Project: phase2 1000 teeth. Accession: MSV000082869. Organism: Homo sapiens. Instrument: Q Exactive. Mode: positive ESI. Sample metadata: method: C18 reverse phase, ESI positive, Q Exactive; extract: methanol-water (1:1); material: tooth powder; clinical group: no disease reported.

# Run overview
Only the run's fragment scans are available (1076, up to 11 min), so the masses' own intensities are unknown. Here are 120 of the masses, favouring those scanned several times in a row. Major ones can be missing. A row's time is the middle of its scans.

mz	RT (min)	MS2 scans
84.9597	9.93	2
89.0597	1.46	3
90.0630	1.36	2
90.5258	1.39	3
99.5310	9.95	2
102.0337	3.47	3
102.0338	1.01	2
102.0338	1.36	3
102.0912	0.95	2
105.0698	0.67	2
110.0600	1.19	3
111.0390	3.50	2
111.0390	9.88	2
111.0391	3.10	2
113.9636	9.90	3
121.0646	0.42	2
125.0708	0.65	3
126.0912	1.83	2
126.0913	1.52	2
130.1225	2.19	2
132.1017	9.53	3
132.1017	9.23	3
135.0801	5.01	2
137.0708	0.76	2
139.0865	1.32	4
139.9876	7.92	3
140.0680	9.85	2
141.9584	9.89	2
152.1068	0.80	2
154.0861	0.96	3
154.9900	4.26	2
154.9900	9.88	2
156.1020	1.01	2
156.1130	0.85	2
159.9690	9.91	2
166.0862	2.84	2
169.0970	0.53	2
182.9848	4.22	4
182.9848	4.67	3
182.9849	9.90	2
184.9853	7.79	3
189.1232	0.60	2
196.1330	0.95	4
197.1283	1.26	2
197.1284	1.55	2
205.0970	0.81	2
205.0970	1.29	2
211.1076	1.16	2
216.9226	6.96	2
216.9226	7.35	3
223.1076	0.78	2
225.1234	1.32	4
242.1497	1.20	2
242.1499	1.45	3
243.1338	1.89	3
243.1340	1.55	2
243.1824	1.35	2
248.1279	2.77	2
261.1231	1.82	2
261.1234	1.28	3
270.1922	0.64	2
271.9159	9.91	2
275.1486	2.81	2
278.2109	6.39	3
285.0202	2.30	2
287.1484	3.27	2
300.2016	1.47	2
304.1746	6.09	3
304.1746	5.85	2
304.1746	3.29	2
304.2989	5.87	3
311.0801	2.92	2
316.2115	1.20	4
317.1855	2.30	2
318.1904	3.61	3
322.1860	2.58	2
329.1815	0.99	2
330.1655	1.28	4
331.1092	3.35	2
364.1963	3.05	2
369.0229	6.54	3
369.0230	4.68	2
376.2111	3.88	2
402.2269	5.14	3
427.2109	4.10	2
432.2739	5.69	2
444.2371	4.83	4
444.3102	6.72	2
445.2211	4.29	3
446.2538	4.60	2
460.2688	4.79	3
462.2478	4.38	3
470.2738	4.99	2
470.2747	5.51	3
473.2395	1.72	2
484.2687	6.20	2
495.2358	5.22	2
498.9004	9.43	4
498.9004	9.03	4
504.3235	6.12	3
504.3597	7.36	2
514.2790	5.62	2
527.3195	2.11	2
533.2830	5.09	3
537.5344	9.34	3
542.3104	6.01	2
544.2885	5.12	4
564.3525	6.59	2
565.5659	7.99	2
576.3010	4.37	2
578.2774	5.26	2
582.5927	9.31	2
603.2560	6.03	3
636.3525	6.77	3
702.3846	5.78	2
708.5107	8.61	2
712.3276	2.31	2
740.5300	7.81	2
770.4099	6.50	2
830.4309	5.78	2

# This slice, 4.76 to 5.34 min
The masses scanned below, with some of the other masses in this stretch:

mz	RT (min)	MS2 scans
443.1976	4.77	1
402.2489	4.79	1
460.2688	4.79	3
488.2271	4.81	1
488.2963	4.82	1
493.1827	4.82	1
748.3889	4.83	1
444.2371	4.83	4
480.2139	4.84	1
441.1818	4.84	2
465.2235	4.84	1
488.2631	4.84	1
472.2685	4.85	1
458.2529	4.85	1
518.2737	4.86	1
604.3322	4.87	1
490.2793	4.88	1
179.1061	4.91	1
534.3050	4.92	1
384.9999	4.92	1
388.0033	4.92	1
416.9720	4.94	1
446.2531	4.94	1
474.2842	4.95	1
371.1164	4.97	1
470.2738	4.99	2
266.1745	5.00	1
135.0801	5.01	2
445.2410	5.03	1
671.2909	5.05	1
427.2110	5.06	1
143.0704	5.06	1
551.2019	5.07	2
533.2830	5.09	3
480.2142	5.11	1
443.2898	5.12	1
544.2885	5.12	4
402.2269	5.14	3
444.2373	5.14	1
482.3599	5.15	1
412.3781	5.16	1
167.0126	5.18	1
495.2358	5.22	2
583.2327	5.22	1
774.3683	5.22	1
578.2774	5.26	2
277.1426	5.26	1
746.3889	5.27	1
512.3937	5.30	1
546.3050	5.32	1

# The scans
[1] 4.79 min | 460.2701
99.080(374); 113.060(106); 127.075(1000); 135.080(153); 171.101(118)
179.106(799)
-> Ion C26H38NO6+, likely [M+NH4]+ of C26H34O6; structure open. (p = 0.97). Likely class: Benzene and substituted derivatives.
Assigned peaks:
  99.080 C6H11O+
  113.060 C6H9O2+
  127.075 C7H11O2+
  135.080 C9H11O+
  171.101 C9H15O3+
  179.106 C11H15O2+
Candidates for C26H34O6 [M+NH4]+, with the chance of each:
  15% CC(=O)CCCCC(=O)OCCOc1ccc(C(C)(C)c2ccc(OCCO)cc2)cc1 (in silico)
  85% other

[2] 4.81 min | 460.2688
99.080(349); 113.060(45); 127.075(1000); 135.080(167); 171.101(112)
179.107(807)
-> Ion C26H38NO6+, likely [M+NH4]+ of C26H34O6; structure open. (p = 0.97). Likely class: Benzene and substituted derivatives.
Assigned peaks:
  99.080 C6H11O+
  113.060 C6H9O2+
  127.075 C7H11O2+
  135.080 C9H11O+
  171.101 C9H15O3+
  179.107 C11H15O2+
Candidates for C26H34O6 [M+NH4]+, with the chance of each:
  15% CC(=O)CCCCC(=O)OCCOc1ccc(C(C)(C)c2ccc(OCCO)cc2)cc1 (in silico)
  85% other

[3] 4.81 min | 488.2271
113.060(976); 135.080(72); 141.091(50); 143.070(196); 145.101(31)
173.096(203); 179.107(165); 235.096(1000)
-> Ion C26H34NO8+, likely [M+NH4]+ of C26H30O8; structure open. (p = 0.98). Likely class: Benzene and substituted derivatives.
Assigned peaks:
  113.060 C6H9O2+
  135.080 C9H11O+
  141.091 C8H13O2+
  143.070 C7H11O3+
  173.096 C12H13O+
  179.107 C11H15O2+
  235.096 C13H15O4+
Candidates for C26H30O8 [M+NH4]+, with the chance of each:
  22% C=C(C)C(=O)OCC(O)COc1ccc(C(C)(C)c2ccc(OCC3COC(=O)O3)cc2)cc1 (in silico)
  78% other

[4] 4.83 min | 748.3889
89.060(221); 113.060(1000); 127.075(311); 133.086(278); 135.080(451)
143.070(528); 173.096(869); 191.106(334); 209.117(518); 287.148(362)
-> Small ions: 89.060 C4H9O2+. Formula candidates: C39H58NO13+, score 0.32.

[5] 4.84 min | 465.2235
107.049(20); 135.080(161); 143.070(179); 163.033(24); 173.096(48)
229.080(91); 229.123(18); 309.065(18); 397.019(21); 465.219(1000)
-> Comes out with scan 1, and the two masses fit one molecule, C26H34O6, as [M+NH4]+ there and [M+Na]+ here. Going by this scan only: Formula candidates: C23H33N2O8+, score 0.14.

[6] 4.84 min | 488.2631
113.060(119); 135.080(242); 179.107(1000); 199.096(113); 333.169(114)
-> Ion C27H38NO7+, likely [M+NH4]+ of C27H34O7; structure open. (p = 0.97). Likely class: Benzene and substituted derivatives.
Assigned peaks:
  113.060 C6H9O2+
  135.080 C9H11O+
  179.107 C11H15O2+
  199.096 C10H15O4+
  333.169 C19H25O5+

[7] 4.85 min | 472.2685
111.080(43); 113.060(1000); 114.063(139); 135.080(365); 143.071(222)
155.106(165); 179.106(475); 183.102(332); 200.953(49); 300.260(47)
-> [M+NH4]+ of C27H34O6; a weak lead is C=C(C)OCOCCOc1ccc(C(C)(C)c2ccc(OCCOC(=O)C(=C)C)cc2)cc1 or something close to it. (p = 0.51). Likely class: Benzene and substituted derivatives.
Assigned peaks:
  111.080 C7H11O+
  113.060 C6H9O2+
  135.080 C9H11O+
  143.071 C7H11O3+
  155.106 C9H15O2+
  179.106 C11H15O2+
  183.102 C10H15O3+

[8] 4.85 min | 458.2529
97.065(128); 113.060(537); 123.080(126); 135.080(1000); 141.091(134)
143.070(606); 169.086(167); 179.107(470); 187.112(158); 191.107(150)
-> Ion C26H36NO6+, likely [M+NH4]+ of C26H32O6; structure open. (p = 0.95). Likely class: Benzene and substituted derivatives.
Assigned peaks:
  97.065 C6H9O+
  113.060 C6H9O2+
  123.080 C8H11O+
  135.080 C9H11O+
  141.091 C8H13O2+
  143.070 C7H11O3+
  169.086 C9H13O3+
  179.107 C11H15O2+
  187.112 C13H15O+
  191.107 C12H15O2+

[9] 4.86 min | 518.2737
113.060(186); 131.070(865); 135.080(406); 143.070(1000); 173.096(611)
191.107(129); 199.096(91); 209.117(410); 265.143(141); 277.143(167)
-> Ion C28H40NO8+, likely [M+NH4]+ of C28H36O8; structure open. (p = 1.00). Likely class: Benzene and substituted derivatives.
Assigned peaks:
  113.060 C6H9O2+
  131.070 C6H11O3+
  135.080 C9H11O+
  143.070 C7H11O3+
  173.096 C12H13O+
  191.107 C12H15O2+
  199.096 C10H15O4+
  209.117 C12H17O3+
  265.143 C15H21O4+
  277.143 C16H21O4+
Candidates for C28H36O8 [M+NH4]+, with the chance of each:
  19% C=C(C)C(=O)OCC(O)COc1ccc(C(C)(C)c2ccc(OCC(O)COC(=O)CC)cc2)cc1 (in silico)
  4% C=CC(O)OCC(O)COc1ccc(C(C)(C)c2ccc(OCC(O)COC3OC3C=C)cc2)cc1
  77% other

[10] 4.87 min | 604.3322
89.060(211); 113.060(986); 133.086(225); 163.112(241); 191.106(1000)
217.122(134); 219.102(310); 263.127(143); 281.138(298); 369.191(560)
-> Tentative composition C29H50NO12+. (p = 0.59).
Assigned peaks:
  89.060 C4H9O2+
  113.060 C6H9O2+
  133.086 C6H13O3+
  163.112 C11H15O+
  191.106 C12H15O2+
  217.122 C14H17O2+
  219.102 C13H15O3+
  263.127 C15H19O4+
  281.138 C15H21O5+
  369.191 C19H29O7+

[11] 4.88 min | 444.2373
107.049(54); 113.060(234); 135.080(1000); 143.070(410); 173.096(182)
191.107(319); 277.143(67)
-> Tentatively C=C(C)C(=O)OCC(O)COc1ccc(C(C)(C)c2ccc(OCC3CO3)cc2)cc1 (C25H30O6, [M+NH4]+). (p = 0.69). Likely class: Benzene and substituted derivatives.
Assigned peaks:
  107.049 C7H7O+
  113.060 C6H9O2+
  135.080 C9H11O+
  143.070 C7H11O3+
  173.096 C12H13O+
  191.107 C12H15O2+
  277.143 C16H21O4+
Candidates for C25H30O6 [M+NH4]+, with the chance of each:
  69% C=C(C)C(=O)OCC(O)COc1ccc(C(C)(C)c2ccc(OCC3CO3)cc2)cc1
  31% other

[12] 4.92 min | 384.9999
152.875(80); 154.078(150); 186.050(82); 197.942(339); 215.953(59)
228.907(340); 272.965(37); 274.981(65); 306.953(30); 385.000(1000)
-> Likely inorganic or metal-containing ion. (p = 0.80)

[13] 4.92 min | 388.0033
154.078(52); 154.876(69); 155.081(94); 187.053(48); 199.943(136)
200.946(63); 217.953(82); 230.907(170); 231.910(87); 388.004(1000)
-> Likely inorganic or metal-containing ion. (p = 0.80)

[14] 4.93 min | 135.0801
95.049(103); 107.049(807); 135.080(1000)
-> Ion formula C9H11O+; adduct and structure open. (p = 1.00). Likely class: Phenol ethers.
Assigned peaks:
  95.049 C6H7O+ (C3H4 lost)
  107.049 C7H7O+ (C2H4 lost)
  135.080 C9H11O+ precursor

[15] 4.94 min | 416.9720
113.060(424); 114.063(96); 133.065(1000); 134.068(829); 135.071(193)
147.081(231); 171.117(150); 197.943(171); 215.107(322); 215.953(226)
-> Likely inorganic or metal-containing ion. This scan alone may not settle the call. (p = 0.76)

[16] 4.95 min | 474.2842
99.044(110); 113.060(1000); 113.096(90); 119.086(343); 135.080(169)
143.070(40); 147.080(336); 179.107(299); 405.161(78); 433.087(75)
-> Ion C27H40NO6+, likely [M+NH4]+ of C27H36O6; structure open. (p = 0.81). Likely class: Benzene and substituted derivatives.
Assigned peaks:
  99.044 C5H7O2+
  113.060 C6H9O2+
  113.096 C7H13O+
  119.086 C9H11+
  135.080 C9H11O+
  143.070 C7H11O3+
  147.080 C10H11O+
  179.107 C11H15O2+

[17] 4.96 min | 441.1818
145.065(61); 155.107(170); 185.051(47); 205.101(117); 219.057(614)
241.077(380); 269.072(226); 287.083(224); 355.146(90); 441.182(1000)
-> Formula candidates: C25H30O5P+, score 0.35.

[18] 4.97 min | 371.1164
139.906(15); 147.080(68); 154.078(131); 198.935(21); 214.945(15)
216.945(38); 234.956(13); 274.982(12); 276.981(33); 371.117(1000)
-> Tentative composition C22H21NaO2P+. This ion alone may not settle the call.

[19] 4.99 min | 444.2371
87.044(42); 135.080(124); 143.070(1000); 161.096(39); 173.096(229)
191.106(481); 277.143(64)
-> Likely C=C(C)C(=O)OCC(O)COc1ccc(C(C)(C)c2ccc(OCC3CO3)cc2)cc1 (C25H30O6, [M+NH4]+). (p = 0.73). Likely class: Benzene and substituted derivatives.
Assigned peaks:
  87.044 C4H7O2+ from *OC(=O)C(=C)C
  135.080 C9H11O+
  143.070 C7H11O3+ from *CC(O)COC(=O)C(=C)C
  173.096 C12H13O+
  191.106 C12H15O2+ from *C(C)(C)c1ccc(OCC2CO2)cc1
  277.143 C16H21O4+ from *C(C)(C)c1ccc(OCC(O)COC(=O)C(=C)C)cc1
Candidates for C25H30O6 [M+NH4]+, with the chance of each:
  73% C=C(C)C(=O)OCC(O)COc1ccc(C(C)(C)c2ccc(OCC3CO3)cc2)cc1
  27% other

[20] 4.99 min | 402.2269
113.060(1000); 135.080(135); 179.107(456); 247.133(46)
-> Ion C23H32NO5+, likely [M+NH4]+ of C23H28O5; structure open. (p = 0.99). Likely class: Benzene and substituted derivatives.
Assigned peaks:
  113.060 C6H9O2+
  135.080 C9H11O+
  179.107 C11H15O2+
  247.133 C15H19O3+
Candidates for C23H28O5 [M+NH4]+, with the chance of each:
  20% C=C(C)C(=O)OCCOc1ccc(C(C)(C)c2ccc(OCCO)cc2)cc1 (in silico)
  80% other

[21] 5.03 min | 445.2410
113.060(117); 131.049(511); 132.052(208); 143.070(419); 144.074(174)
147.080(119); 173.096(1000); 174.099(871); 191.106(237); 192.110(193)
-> Ion C25H34NO6+, likely [M+NH4]+ of C25H30O6; structure open. (p = 0.93) Likely class: Benzene and substituted derivatives. What was isolated is the M+1 isotope of that ion.

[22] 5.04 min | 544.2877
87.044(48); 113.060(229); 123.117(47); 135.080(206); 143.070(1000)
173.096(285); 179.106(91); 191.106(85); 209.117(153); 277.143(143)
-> Ion C30H42NO8+, likely [M+NH4]+ of C30H38O8; structure open. (p = 0.92). Likely class: Benzene and substituted derivatives. This scan alone may not settle the call.
Assigned peaks:
  87.044 C4H7O2+
  113.060 C6H9O2+
  123.117 C9H15+
  135.080 C9H11O+
  143.070 C7H11O3+
  173.096 C12H13O+
  179.106 C11H15O2+
  191.106 C12H15O2+
  209.117 C12H17O3+
  277.143 C16H21O4+
Candidates for C30H38O8 [M+NH4]+, with the chance of each:
  11% C=C(C)C(=O)OCC(O)COc1ccc(C(C)(C)c2ccc(OCC(O)COC(=O)C(=C)CC)cc2)cc1 (in silico)
  89% other

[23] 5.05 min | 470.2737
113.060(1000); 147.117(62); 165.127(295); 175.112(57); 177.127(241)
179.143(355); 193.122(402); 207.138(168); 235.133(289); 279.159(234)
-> Ion C24H40NO8+, likely [M+NH4]+ of C24H36O8; structure open. (p = 0.93).
Assigned peaks:
  113.060 C6H9O2+
  147.117 C11H15+
  165.127 C11H17O+
  175.112 C12H15O+
  177.127 C12H17O+
  179.143 C12H19O+
  193.122 C12H17O2+
  207.138 C13H19O2+
  235.133 C14H19O3+
  279.159 C16H23O4+

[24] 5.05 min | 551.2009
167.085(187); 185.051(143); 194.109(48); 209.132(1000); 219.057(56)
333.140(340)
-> Formula candidates: C20H41O13P2+, score 0.17.

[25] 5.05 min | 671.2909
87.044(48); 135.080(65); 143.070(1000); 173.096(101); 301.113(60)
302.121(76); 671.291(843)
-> Formula candidates: C32H47O15+, score 0.67. If right, neutral C32H46O15, [M+H]+. If C32H47O15+: fragments: 301.113 C10H21O10+, 173.096 C12H13O+, 143.070 C7H11O3+, 135.080 C9H11O+, 87.044 C4H7O2+.

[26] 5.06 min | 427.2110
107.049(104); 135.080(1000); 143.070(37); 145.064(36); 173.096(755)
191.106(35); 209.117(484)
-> [M+H]+ of C25H30O6; a weak lead is C=C(C)C(=O)OCC(O)COc1ccc(C(C)(C)c2ccc(OCC3CO3)cc2)cc1 or something close to it. (p = 0.52).
Assigned peaks:
  107.049 C7H7O+
  135.080 C9H11O+
  173.096 C12H13O+
  209.117 C12H17O3+
Candidates, with the chance of each:
  16% C=C(C)C(=O)OCC(O)COc1ccc(C(C)(C)c2ccc(OCC3CO3)cc2)cc1 as [M+H]+
  3% C=C(C)C(=O)OCC(O)COc1ccc(C(C)(C)c2ccc(OCC(O)CO)cc2)cc1 as [M+H-H2O]+ (in silico)
  81% other

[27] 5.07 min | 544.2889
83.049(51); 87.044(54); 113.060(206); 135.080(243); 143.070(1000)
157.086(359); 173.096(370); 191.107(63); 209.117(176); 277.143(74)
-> Ion C30H42NO8+, likely [M+NH4]+ of C30H38O8; structure open. (p = 0.98). Likely class: Benzene and substituted derivatives.
Assigned peaks:
  83.049 C5H7O+
  87.044 C4H7O2+
  113.060 C6H9O2+
  135.080 C9H11O+
  143.070 C7H11O3+
  157.086 C8H13O3+
  173.096 C12H13O+
  191.107 C12H15O2+
  209.117 C12H17O3+
  277.143 C16H21O4+
Candidates for C30H38O8 [M+NH4]+, with the chance of each:
  13% C=C(C)C(=O)OCC(O)COc1ccc(C(C)(C)c2ccc(OCC(O)COC(=O)C(=C)CC)cc2)cc1 (in silico)
  87% other

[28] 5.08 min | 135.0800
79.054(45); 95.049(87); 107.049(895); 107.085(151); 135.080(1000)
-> Ion formula C9H11O+; adduct and structure open. May be an in-source fragment. (p = 1.00).
Assigned peaks:
  79.054 C6H7+ (C3H4O lost)
  95.049 C6H7O+ (C3H4 lost)
  107.049 C7H7O+ (C2H4 lost)
  107.085 C8H11+ (CO lost)
  135.080 C9H11O+ precursor

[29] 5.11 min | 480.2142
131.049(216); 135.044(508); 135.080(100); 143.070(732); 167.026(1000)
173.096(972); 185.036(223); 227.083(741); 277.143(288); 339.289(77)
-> Ion C25H35ClNO6+, likely [M+NH4]+ of C25H31ClO6; structure open. (p = 0.97). Likely class: Benzene and substituted derivatives.
Assigned peaks:
  131.049 C9H7O+
  135.044 C8H7O2+
  135.080 C9H11O+
  143.070 C7H11O3+
  167.026 C9H8ClO+
  173.096 C12H13O+
  185.036 C9H10ClO2+
  227.083 C12H16ClO2+
  277.143 C16H21O4+
Candidates for C25H31ClO6 [M+NH4]+, with the chance of each:
  22% C=C(C)C(=O)OCC(O)COc1ccc(C(C)(C)c2ccc(OCC(O)CCl)cc2)cc1 (in silico)
  78% other

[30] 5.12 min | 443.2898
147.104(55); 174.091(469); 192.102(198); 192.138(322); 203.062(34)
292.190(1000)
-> Ion C26H39N2O4+, likely [M+H]+ of C26H38N2O4; structure open. (p = 0.75).
Assigned peaks:
  174.091 C11H12NO+
  192.102 C11H14NO2+
  192.138 C12H18NO+
  292.190 C17H26NO3+

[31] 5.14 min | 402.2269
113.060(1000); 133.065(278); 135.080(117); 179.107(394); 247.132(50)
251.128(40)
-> Ion C23H32NO5+, likely [M+NH4]+ of C23H28O5; structure open. (p = 0.98). Likely class: Benzene and substituted derivatives.
Assigned peaks:
  113.060 C6H9O2+
  133.065 C9H9O+
  135.080 C9H11O+
  179.107 C11H15O2+
  247.132 C15H19O3+
  251.128 C14H19O4+
Candidates for C23H28O5 [M+NH4]+, with the chance of each:
  20% C=C(C)C(=O)OCCOc1ccc(C(C)(C)c2ccc(OCCO)cc2)cc1 (in silico)
  80% other

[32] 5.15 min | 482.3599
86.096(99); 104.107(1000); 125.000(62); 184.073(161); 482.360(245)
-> Probably LPC O-16:0, C24H52NO6P, as [M+H]+. (p = 0.84).
Assigned peaks:
  86.096 C5H12N+
  104.107 C5H14NO+
  125.000 C2H6O4P+
  184.073 C5H15NO4P+
  482.360 C24H53NO6P+ precursor

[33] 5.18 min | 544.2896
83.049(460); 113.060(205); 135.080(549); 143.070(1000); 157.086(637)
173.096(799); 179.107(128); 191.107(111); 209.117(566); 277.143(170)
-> Ion C30H42NO8+, likely [M+NH4]+ of C30H38O8; structure open. (p = 0.98).
Assigned peaks:
  83.049 C5H7O+
  113.060 C6H9O2+
  135.080 C9H11O+
  143.070 C7H11O3+
  157.086 C8H13O3+
  173.096 C12H13O+
  179.107 C11H15O2+
  191.107 C12H15O2+
  209.117 C12H17O3+
  277.143 C16H21O4+
Candidates for C30H38O8 [M+NH4]+, with the chance of each:
  13% C=C(C)C(=O)OCC(O)COc1ccc(C(C)(C)c2ccc(OCC(O)COC(=O)C(=C)CC)cc2)cc1 (in silico)
  87% other

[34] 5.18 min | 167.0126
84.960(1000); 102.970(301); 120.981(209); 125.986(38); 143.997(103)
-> Likely inorganic or metal-containing ion. (p = 0.80)

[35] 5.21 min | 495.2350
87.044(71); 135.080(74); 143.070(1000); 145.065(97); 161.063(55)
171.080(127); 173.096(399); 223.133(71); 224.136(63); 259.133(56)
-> Tentatively C=C(C)C(=O)OCC(O)COc1ccc(C(C)(C)c2ccc(OCC(O)COC(=O)C(=C)C)cc2)cc1 (C29H36O8, [M+H-H2O]+). (p = 0.64). Likely class: Benzene and substituted derivatives.
Assigned peaks:
  87.044 C4H7O2+
  135.080 C9H11O+
  143.070 C7H11O3+
  145.065 C10H9O+
  171.080 C12H11O+
  173.096 C12H13O+
  223.133 C13H19O3+
  259.133 C16H19O3+
Candidates, with the chance of each:
  64% C=C(C)C(=O)OCC(O)COc1ccc(C(C)(C)c2ccc(OCC(O)COC(=O)C(=C)C)cc2)cc1 as [M+H-H2O]+
  5% C=C(C)C(=O)OCC(O)COc1ccccc1C(CC)c1ccccc1OCC(O)COC(=O)C(=C)C as [M+H-H2O]+
  4% C=C(C)C(=O)OCC(O)COc1ccc(C(C)(C)c2ccccc2OCC(O)COC(=O)C(=C)C)cc1 as [M+H-H2O]+
  3% C=C(C)C(=O)OCC=COc1ccc(C(C)(C)c2ccc(OCC(O)COC(=O)C(=C)C)cc2)cc1 as [M+H]+ (in silico)
  3% C=C(C)C(=O)OCC(O)COc1ccc(C(CC)c2ccc(OCC(O)COC(=O)C(=C)C)cc2)cc1 as [M+H-H2O]+
  21% other

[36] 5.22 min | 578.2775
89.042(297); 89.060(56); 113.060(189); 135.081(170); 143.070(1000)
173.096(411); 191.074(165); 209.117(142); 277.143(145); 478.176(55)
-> Ion C30H44NO8S+, likely [M+NH4]+ of C30H40O8S; structure open. (p = 0.97). Likely class: Benzene and substituted derivatives.
Assigned peaks:
  89.042 C4H9S+
  113.060 C6H9O2+
  135.081 C9H11O+
  143.070 C7H11O3+
  173.096 C12H13O+
  191.074 C8H15O3S+
  209.117 C12H17O3+
  277.143 C16H21O4+
Candidates for C30H40O8S [M+NH4]+, with the chance of each:
  12% C=C(C)C(=O)OCC(O)COc1ccc(C(C)(C)c2ccc(OCC(O)COC(=O)C(C)(C)SC)cc2)cc1 (in silico)
  88% other

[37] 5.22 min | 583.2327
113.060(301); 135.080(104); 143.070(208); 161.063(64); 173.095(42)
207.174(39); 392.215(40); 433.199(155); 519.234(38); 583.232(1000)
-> Elutes with scan 36, and together they fit one molecule, C30H40O8S, as [M+NH4]+ there and [M+Na]+ here. So this ion is probably C30H40NaO8S+.
Assigned peaks:
  113.060 C6H9O2+
  135.080 C9H11O+
  143.070 C7H11O3+
  161.063 C7H13O2S+
  207.174 C14H23O+
  519.234 C29H36NaO7+ (CH4OS lost)
  583.232 C30H40NaO8S+ precursor

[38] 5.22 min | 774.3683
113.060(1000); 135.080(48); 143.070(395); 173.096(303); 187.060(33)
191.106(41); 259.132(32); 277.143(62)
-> Tentative composition C40H56NO14+. (p = 0.65).
Assigned peaks:
  113.060 C6H9O2+
  135.080 C9H11O+
  143.070 C7H11O3+
  173.096 C12H13O+
  191.106 C12H15O2+
  277.143 C16H21O4+

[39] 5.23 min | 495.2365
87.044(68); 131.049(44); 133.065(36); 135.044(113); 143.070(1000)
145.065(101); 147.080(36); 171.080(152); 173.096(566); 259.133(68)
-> Tentatively C=C(C)C(=O)OCC(O)COc1ccc(C(C)(C)c2ccc(OCC(O)COC(=O)C(=C)C)cc2)cc1 (C29H36O8, [M+H-H2O]+). (p = 0.64).
Assigned peaks:
  87.044 C4H7O2+
  131.049 C9H7O+
  135.044 C8H7O2+
  143.070 C7H11O3+
  145.065 C10H9O+
  171.080 C12H11O+
  173.096 C12H13O+
  259.133 C16H19O3+
Candidates, with the chance of each:
  64% C=C(C)C(=O)OCC(O)COc1ccc(C(C)(C)c2ccc(OCC(O)COC(=O)C(=C)C)cc2)cc1 as [M+H-H2O]+
  5% C=C(C)C(=O)OCC(O)COc1ccccc1C(CC)c1ccccc1OCC(O)COC(=O)C(=C)C as [M+H-H2O]+
  4% C=C(C)C(=O)OCC(O)COc1ccc(C(C)(C)c2ccccc2OCC(O)COC(=O)C(=C)C)cc1 as [M+H-H2O]+
  3% C=C(C)C(=O)OCC=COc1ccc(C(C)(C)c2ccc(OCC(O)COC(=O)C(=C)C)cc2)cc1 as [M+H]+ (in silico)
  3% C=C(C)C(=O)OCC(O)COc1ccc(C(CC)c2ccc(OCC(O)COC(=O)C(=C)C)cc2)cc1 as [M+H-H2O]+
  21% other

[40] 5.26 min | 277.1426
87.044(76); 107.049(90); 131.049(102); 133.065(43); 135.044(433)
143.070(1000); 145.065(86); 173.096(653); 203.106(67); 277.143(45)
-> Tentative composition C16H21O4+. (p = 0.53).
Assigned peaks:
  87.044 C4H7O2+
  107.049 C7H7O+
  131.049 C9H7O+
  133.065 C9H9O+
  135.044 C8H7O2+
  143.070 C7H11O3+
  145.065 C10H9O+
  173.096 C12H13O+
  203.106 C13H15O2+ (C3H6O2 lost)
  277.143 C16H21O4+ precursor

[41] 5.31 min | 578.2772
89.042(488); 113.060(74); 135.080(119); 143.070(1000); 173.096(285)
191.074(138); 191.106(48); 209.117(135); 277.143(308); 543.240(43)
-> Ion C30H44NO8S+, likely [M+NH4]+ of C30H40O8S; structure open. (p = 0.97). Likely class: Benzene and substituted derivatives.
Assigned peaks:
  89.042 C4H9S+
  113.060 C6H9O2+
  135.080 C9H11O+
  143.070 C7H11O3+
  173.096 C12H13O+
  191.074 C8H15O3S+
  191.106 C12H15O2+
  209.117 C12H17O3+
  277.143 C16H21O4+
  543.240 C30H39O7S+ (H2O + NH3 lost)
Candidates for C30H40O8S [M+NH4]+, with the chance of each:
  12% C=C(C)C(=O)OCC(O)COc1ccc(C(C)(C)c2ccc(OCC(O)COC(=O)C(C)(C)SC)cc2)cc1 (in silico)
  88% other

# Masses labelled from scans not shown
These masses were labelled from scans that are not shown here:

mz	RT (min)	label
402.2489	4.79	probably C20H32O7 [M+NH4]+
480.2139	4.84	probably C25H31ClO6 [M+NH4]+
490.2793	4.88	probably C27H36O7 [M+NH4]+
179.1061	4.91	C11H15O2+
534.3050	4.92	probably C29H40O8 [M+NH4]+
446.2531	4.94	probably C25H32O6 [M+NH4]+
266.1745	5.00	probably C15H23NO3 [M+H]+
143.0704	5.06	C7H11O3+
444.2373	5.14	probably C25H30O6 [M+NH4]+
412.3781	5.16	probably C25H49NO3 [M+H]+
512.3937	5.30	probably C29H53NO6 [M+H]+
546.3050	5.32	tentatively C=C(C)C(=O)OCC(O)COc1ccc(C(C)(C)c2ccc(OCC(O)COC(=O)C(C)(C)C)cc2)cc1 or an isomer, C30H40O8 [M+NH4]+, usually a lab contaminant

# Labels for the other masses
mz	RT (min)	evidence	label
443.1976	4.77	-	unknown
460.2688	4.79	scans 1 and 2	probably C26H34O6 [M+NH4]+
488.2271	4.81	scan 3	probably C26H30O8 [M+NH4]+
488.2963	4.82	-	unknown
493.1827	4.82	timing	probably [M+Na]+ of the molecule that gives 488.2271 (C26H30O8)
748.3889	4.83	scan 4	unknown
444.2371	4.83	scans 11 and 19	likely C=C(C)C(=O)OCC(O)COc1ccc(C(C)(C)c2ccc(OCC3CO3)cc2)cc1, C25H30O6 [M+NH4]+
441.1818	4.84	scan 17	unknown
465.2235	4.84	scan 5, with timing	probably [M+Na]+ of the molecule that gives 460.2688 (C26H34O6)
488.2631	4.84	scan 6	probably C27H34O7 [M+NH4]+
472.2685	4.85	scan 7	tentatively C=C(C)OCOCCOc1ccc(C(C)(C)c2ccc(OCCOC(=O)C(=C)C)cc2)cc1 or an isomer, C27H34O6 [M+NH4]+
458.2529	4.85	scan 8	probably C26H32O6 [M+NH4]+
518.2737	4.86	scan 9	probably C28H36O8 [M+NH4]+
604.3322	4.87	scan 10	tentatively C29H50NO12+
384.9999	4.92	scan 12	probably an inorganic or metal-containing ion
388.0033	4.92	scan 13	probably an inorganic or metal-containing ion
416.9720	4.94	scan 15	probably an inorganic or metal-containing ion
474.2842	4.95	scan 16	probably C27H36O6 [M+NH4]+
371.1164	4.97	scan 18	tentatively C22H21NaO2P+
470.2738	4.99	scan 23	probably C24H36O8 [M+NH4]+
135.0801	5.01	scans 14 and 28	C9H11O+
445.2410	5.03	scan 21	perhaps an isotope peak of C25H34NO6+
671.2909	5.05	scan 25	unknown
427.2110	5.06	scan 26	tentatively C=C(C)C(=O)OCC(O)COc1ccc(C(C)(C)c2ccc(OCC3CO3)cc2)cc1 or an isomer, C25H30O6 [M+H]+
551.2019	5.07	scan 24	unknown
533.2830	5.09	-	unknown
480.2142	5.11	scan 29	probably C25H31ClO6 [M+NH4]+
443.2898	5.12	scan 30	probably C26H38N2O4 [M+H]+
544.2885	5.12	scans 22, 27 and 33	probably C30H38O8 [M+NH4]+
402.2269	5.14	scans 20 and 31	probably C23H28O5 [M+NH4]+
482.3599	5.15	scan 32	likely LPC O-16:0, C24H52NO6P [M+H]+
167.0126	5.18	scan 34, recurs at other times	probably an inorganic or metal-containing ion (perhaps background, or a peak's tail)
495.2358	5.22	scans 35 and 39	tentatively C=C(C)C(=O)OCC(O)COc1ccc(C(C)(C)c2ccc(OCC(O)COC(=O)C(=C)C)cc2)cc1, C29H36O8 [M+H-H2O]+, usually a lab contaminant
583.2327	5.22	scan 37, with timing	probably [M+Na]+ of the molecule that gives 578.2774 (C30H40O8S)
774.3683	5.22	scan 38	tentatively C40H56NO14+
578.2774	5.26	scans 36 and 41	probably C30H40O8S [M+NH4]+
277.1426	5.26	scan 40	tentatively C16H21O4+
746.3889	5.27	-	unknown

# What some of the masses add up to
- At 4.79 min, 2 masses probably come from one molecule, C26H34O6: 460.2688 [M+NH4]+ and 465.2235 [M+Na]+.
- At 4.81 min, 2 masses probably come from one molecule, C26H30O8: 488.2271 [M+NH4]+ and 493.1827 [M+Na]+.
- At 5.26 min, 2 masses probably come from one molecule, C30H40O8S: 578.2774 [M+NH4]+ and 583.2327 [M+Na]+.